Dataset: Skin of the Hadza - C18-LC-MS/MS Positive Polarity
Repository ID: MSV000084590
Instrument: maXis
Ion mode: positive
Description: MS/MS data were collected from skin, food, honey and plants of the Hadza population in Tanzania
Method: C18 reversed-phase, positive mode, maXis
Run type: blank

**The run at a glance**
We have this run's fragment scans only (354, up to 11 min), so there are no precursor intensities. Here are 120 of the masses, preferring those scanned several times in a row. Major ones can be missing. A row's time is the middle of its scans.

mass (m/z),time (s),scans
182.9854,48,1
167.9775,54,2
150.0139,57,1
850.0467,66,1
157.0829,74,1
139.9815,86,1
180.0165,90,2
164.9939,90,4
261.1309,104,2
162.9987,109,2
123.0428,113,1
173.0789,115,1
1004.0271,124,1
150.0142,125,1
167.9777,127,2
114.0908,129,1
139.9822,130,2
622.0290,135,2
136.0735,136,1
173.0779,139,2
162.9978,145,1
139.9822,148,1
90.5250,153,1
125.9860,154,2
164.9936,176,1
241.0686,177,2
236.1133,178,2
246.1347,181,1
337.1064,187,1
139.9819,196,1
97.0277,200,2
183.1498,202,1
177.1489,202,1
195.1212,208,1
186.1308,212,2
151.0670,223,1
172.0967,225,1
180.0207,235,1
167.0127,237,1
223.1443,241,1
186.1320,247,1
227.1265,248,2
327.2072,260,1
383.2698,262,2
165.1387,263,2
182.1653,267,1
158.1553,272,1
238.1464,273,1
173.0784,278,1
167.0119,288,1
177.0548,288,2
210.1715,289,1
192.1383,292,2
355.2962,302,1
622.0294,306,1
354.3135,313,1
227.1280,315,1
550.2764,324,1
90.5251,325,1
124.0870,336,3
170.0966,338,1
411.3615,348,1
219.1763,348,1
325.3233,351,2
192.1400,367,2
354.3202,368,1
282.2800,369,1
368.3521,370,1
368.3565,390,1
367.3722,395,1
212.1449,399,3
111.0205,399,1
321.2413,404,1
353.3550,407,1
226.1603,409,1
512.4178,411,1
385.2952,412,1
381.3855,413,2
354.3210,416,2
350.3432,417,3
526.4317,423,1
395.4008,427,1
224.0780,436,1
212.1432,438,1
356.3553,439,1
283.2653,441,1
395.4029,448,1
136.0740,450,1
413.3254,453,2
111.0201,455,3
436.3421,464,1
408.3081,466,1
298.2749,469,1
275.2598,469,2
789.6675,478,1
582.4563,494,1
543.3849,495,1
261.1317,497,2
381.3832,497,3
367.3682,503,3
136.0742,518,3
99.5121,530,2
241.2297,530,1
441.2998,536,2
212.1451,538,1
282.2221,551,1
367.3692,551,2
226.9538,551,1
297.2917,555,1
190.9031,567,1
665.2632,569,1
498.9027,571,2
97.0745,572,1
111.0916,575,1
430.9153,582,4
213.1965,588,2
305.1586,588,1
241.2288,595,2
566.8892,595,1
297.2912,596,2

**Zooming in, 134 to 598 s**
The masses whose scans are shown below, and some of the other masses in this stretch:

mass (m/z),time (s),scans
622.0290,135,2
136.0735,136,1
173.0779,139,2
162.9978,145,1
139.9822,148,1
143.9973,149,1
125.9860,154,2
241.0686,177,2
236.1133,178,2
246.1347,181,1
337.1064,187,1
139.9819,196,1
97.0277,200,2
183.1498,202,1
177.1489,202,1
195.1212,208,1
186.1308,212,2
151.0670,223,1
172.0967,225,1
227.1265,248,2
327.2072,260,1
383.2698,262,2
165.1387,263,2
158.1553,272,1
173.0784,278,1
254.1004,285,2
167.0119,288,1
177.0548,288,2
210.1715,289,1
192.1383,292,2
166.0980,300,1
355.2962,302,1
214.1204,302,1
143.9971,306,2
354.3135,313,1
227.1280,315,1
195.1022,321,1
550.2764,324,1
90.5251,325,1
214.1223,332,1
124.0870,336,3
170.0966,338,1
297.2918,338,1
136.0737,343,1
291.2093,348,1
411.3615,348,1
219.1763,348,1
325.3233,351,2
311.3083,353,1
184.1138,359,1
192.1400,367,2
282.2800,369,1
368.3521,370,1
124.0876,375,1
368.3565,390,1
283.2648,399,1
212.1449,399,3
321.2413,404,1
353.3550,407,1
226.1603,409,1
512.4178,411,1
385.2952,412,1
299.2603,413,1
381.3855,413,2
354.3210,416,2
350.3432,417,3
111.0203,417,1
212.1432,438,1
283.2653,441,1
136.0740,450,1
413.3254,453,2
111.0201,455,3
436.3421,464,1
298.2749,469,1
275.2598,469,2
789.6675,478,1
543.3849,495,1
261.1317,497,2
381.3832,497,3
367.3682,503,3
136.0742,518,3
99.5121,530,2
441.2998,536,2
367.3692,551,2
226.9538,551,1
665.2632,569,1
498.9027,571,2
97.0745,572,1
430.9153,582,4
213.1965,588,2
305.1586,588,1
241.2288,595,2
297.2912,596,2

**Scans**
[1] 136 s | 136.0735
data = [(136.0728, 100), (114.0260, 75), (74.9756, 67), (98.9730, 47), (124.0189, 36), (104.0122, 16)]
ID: Tentative composition C6H11NNaO+. This ion alone may not settle the call. Some main peaks are unassigned, so the spectrum may be mixed.

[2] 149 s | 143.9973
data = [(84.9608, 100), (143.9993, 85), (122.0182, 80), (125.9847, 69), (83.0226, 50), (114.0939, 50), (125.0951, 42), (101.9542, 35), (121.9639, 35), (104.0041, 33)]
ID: Reads as inorganic or metal-containing ion. A better scan would help confirm this. (p = 0.59)

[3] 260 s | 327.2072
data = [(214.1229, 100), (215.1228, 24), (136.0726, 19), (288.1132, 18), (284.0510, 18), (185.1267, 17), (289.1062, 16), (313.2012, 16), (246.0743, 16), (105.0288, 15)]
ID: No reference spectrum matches. Tentative formulas, best first: C20H27N2O2+, score 0.18.

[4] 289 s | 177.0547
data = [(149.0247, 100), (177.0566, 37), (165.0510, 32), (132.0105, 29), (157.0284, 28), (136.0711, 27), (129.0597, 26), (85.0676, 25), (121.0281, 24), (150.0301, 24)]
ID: Tentative composition C10H9O3+.

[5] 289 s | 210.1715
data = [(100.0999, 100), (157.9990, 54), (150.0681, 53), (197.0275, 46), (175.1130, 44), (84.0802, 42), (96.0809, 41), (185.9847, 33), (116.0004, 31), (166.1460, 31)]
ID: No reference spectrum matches. Formula: undetermined.

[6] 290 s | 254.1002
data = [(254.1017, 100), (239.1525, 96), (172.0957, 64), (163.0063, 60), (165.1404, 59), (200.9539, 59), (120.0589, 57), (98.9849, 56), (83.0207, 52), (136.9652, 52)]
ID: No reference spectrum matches. Formula: undetermined.

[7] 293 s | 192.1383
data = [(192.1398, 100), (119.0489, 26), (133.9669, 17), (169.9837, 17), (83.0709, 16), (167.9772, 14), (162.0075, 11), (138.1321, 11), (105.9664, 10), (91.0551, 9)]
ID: Likely formula C12H17NO ([M+H]+, ion C12H18NO+).

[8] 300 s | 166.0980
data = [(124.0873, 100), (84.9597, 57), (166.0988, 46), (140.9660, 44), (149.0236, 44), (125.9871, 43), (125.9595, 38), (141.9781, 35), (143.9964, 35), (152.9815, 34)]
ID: Tentative composition C8H12N3O+. A better scan would help confirm this. Some main peaks are unassigned, so the spectrum may be mixed.

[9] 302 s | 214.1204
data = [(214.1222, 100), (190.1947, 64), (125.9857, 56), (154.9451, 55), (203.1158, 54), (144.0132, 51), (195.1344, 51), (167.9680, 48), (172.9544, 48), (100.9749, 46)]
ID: Tentative composition C12H17NNaO+. This ion alone may not settle the call. Some main peaks are unassigned, so the spectrum may be mixed.

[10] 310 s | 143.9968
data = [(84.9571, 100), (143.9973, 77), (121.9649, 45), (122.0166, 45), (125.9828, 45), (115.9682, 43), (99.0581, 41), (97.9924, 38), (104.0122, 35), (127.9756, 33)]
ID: Reads as inorganic or metal-containing ion. A better scan would help confirm this. (p = 0.74)

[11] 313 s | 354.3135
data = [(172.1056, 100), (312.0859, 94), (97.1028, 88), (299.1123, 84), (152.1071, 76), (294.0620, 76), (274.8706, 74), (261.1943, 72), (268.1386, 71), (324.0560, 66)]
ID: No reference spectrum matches. Formula: undetermined. Small ions: 97.1028 C7H13+.

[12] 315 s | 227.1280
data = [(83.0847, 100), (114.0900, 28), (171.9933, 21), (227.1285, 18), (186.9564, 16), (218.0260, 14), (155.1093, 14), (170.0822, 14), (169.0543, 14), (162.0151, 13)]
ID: Tentative composition C12H19O4+.

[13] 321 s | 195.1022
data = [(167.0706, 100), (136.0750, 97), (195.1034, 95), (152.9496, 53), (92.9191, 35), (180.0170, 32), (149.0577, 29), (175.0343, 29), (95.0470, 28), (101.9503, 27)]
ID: Likely formula C11H14O3 ([M+H]+, ion C11H15O3+). Some main peaks are unassigned, so the spectrum may be mixed.

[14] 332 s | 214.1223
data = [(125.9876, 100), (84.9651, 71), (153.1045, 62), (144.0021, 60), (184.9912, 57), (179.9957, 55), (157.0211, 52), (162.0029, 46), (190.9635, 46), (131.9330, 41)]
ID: Tentative composition C12H17NNaO+. This ion alone may not settle the call. Some main peaks are unassigned, so the spectrum may be mixed.

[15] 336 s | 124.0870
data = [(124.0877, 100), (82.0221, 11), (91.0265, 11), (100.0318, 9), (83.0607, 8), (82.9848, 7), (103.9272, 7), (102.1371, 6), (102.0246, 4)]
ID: Tentative composition C6H10N3+. A better scan would help confirm this.

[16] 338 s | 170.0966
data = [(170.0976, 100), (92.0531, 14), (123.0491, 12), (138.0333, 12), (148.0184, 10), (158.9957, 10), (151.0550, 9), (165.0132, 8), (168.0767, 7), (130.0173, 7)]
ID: The ion is C12H12N+. A better scan would help confirm this.

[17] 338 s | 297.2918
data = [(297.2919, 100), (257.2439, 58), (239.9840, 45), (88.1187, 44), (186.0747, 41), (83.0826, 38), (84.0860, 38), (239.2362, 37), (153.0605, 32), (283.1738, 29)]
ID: Tentative composition C18H37N2O+. A better scan would help confirm this. Some main peaks are unassigned, so the spectrum may be mixed.

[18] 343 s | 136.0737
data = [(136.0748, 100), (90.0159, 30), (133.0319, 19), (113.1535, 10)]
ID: Tentative composition C6H11NNaO+.

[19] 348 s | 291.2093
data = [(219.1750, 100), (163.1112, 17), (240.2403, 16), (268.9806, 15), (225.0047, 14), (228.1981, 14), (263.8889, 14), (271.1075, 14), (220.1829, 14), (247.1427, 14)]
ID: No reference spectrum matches. Tentative formulas, best first: C17H27N2O2+, score 0.16.

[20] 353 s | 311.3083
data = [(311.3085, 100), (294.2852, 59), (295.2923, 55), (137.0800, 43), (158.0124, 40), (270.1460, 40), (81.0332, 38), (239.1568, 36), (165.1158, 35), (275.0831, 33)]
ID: Tentative composition C19H39N2O+. A better scan would help confirm this. Some main peaks are unassigned, so the spectrum may be mixed.

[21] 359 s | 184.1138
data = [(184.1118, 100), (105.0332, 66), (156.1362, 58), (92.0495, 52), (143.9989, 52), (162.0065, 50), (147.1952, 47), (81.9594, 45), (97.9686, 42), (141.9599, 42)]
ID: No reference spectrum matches. Formula: undetermined. Small ions: 92.0495 C6H6N+.

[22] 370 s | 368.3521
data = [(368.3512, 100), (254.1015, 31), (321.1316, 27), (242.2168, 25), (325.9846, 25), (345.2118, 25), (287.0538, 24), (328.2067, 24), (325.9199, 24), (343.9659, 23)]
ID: Tentative composition C23H46NO2+. A better scan would help confirm this. Some main peaks are unassigned, so the spectrum may be mixed.

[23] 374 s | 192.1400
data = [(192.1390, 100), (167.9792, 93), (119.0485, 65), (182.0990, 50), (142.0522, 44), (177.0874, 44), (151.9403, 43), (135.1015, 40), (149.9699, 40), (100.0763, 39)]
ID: The ion is C12H18NO+. A better scan would help confirm this. Some main peaks are unassigned, so the spectrum may be mixed.

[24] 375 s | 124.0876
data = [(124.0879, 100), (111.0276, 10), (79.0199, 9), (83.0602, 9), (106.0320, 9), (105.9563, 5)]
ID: Tentative composition C6H10N3+. Possibly formed in the source.

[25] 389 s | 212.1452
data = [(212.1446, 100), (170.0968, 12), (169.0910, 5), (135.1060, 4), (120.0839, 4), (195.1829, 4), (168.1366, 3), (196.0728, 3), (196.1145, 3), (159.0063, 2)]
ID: Likely formula C15H17N ([M+H]+, ion C15H18N+).

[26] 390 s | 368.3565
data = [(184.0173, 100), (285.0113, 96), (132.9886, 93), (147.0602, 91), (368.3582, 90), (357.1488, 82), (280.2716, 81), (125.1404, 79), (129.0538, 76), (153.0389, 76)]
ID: Tentative composition C23H46NO2+. A better scan would help confirm this. Some main peaks are unassigned, so the spectrum may be mixed.

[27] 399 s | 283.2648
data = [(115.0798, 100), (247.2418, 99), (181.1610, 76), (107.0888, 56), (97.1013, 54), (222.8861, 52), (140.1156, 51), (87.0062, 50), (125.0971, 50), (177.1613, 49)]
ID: Tentative composition C18H35O2+. Some main peaks are unassigned, so the spectrum may be mixed.

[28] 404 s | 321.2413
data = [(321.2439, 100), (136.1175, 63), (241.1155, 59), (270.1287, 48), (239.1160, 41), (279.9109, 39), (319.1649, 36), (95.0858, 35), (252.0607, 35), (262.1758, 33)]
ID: Tentative composition C18H34NaO3+. This ion alone may not settle the call. Some main peaks are unassigned, so the spectrum may be mixed.

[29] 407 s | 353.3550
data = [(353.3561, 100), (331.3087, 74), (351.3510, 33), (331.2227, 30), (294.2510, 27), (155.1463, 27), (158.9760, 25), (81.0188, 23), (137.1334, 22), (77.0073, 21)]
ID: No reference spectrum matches. Formula: undetermined. Small ions: 137.1334 C10H17+.

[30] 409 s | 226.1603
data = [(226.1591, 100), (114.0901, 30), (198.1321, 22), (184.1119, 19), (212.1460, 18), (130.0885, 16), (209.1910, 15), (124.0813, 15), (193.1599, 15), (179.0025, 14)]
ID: Tentative composition C16H20N+. A better scan would help confirm this. Some main peaks are unassigned, so the spectrum may be mixed.

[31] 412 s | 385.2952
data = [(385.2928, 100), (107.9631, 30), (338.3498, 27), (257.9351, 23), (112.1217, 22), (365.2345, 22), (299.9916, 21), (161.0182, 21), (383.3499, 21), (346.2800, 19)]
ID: Tentative composition C20H42NaO5+. This ion alone may not settle the call. Some main peaks are unassigned, so the spectrum may be mixed.

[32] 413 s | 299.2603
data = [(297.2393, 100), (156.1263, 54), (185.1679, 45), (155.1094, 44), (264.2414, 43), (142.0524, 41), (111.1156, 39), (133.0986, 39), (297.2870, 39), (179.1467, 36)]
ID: Tentative composition C18H35O3+. A better scan would help confirm this. Some main peaks are unassigned, so the spectrum may be mixed.

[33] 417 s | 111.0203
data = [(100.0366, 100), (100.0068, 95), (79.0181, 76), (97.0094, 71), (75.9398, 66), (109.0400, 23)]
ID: Tentative composition C2H8O3P+. A better scan would help confirm this. Some main peaks are unassigned, so the spectrum may be mixed.

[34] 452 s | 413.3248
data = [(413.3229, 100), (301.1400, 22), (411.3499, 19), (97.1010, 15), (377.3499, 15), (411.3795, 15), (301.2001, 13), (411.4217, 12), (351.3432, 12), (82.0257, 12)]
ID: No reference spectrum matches. Formula: undetermined. Neutral losses: HCl to 377.3499. Small ions: 97.1010 C7H13+.

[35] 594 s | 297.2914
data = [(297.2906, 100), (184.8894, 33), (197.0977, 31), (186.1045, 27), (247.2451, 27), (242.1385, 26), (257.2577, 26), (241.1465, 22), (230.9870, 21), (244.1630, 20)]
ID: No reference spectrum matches. Formula: undetermined.

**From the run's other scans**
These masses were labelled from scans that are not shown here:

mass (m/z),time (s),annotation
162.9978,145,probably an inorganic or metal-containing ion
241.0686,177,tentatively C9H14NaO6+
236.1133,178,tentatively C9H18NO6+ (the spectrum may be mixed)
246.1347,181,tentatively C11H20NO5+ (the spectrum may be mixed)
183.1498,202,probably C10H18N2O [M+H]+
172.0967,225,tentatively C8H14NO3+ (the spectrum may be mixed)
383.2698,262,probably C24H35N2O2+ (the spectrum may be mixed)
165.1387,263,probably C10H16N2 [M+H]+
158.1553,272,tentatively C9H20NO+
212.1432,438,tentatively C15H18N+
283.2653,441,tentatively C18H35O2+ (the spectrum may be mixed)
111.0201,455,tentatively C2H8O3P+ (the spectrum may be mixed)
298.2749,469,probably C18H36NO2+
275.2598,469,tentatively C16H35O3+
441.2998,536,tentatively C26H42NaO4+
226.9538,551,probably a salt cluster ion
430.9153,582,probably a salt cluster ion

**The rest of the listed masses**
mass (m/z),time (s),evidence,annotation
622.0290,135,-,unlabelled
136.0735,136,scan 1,tentatively C6H11NNaO+ (the spectrum may be mixed)
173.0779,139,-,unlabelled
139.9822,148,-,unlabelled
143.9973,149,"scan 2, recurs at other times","probably an inorganic or metal-containing ion (perhaps background, or a peak's tail)"
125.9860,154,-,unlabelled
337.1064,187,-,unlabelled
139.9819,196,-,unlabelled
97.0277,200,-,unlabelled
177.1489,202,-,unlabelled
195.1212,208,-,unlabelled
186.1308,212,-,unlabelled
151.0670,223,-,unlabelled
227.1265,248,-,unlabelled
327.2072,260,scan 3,unlabelled
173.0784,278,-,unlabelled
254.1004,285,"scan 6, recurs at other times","unlabelled (perhaps background, or a peak's tail)"
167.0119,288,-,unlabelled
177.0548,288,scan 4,tentatively C10H9O3+
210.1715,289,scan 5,unlabelled
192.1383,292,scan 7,probably C12H17NO [M+H]+
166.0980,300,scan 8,tentatively C8H12N3O+ (the spectrum may be mixed)
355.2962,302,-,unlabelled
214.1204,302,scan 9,tentatively C12H17NNaO+ (the spectrum may be mixed)
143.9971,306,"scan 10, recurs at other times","probably an inorganic or metal-containing ion (perhaps background, or a peak's tail)"
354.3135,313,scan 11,unlabelled
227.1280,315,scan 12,tentatively C12H19O4+
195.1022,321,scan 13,probably C11H14O3 [M+H]+ (the spectrum may be mixed)
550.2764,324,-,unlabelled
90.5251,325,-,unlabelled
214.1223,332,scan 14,tentatively C12H17NNaO+ (the spectrum may be mixed)
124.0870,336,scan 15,tentatively C6H10N3+
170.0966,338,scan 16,probably C12H12N+
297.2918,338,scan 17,tentatively C18H37N2O+ (the spectrum may be mixed)
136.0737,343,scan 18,tentatively C6H11NNaO+
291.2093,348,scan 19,unlabelled
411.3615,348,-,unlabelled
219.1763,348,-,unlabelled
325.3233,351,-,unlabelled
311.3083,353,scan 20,tentatively C19H39N2O+ (the spectrum may be mixed)
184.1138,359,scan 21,unlabelled
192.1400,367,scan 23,probably C12H18NO+ (the spectrum may be mixed)
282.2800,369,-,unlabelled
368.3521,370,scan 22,tentatively C23H46NO2+ (the spectrum may be mixed)
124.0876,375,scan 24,tentatively C6H10N3+
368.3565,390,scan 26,tentatively C23H46NO2+ (the spectrum may be mixed)
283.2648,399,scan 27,tentatively C18H35O2+ (the spectrum may be mixed)
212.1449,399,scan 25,probably C15H17N [M+H]+
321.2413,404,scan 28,tentatively C18H34NaO3+ (the spectrum may be mixed)
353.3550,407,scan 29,unlabelled
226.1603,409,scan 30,tentatively C16H20N+ (the spectrum may be mixed)
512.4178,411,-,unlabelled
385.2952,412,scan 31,tentatively C20H42NaO5+ (the spectrum may be mixed)
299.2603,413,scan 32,tentatively C18H35O3+ (the spectrum may be mixed)
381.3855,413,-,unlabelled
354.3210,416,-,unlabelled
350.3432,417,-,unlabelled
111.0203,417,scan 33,tentatively C2H8O3P+ (the spectrum may be mixed)
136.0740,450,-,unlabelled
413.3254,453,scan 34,unlabelled
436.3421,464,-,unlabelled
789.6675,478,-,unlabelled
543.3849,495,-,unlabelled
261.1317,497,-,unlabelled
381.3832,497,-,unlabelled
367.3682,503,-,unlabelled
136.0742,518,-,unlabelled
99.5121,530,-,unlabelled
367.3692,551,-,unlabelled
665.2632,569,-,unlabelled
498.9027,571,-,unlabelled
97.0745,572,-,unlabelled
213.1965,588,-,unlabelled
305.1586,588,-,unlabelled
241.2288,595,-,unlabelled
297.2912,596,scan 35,unlabelled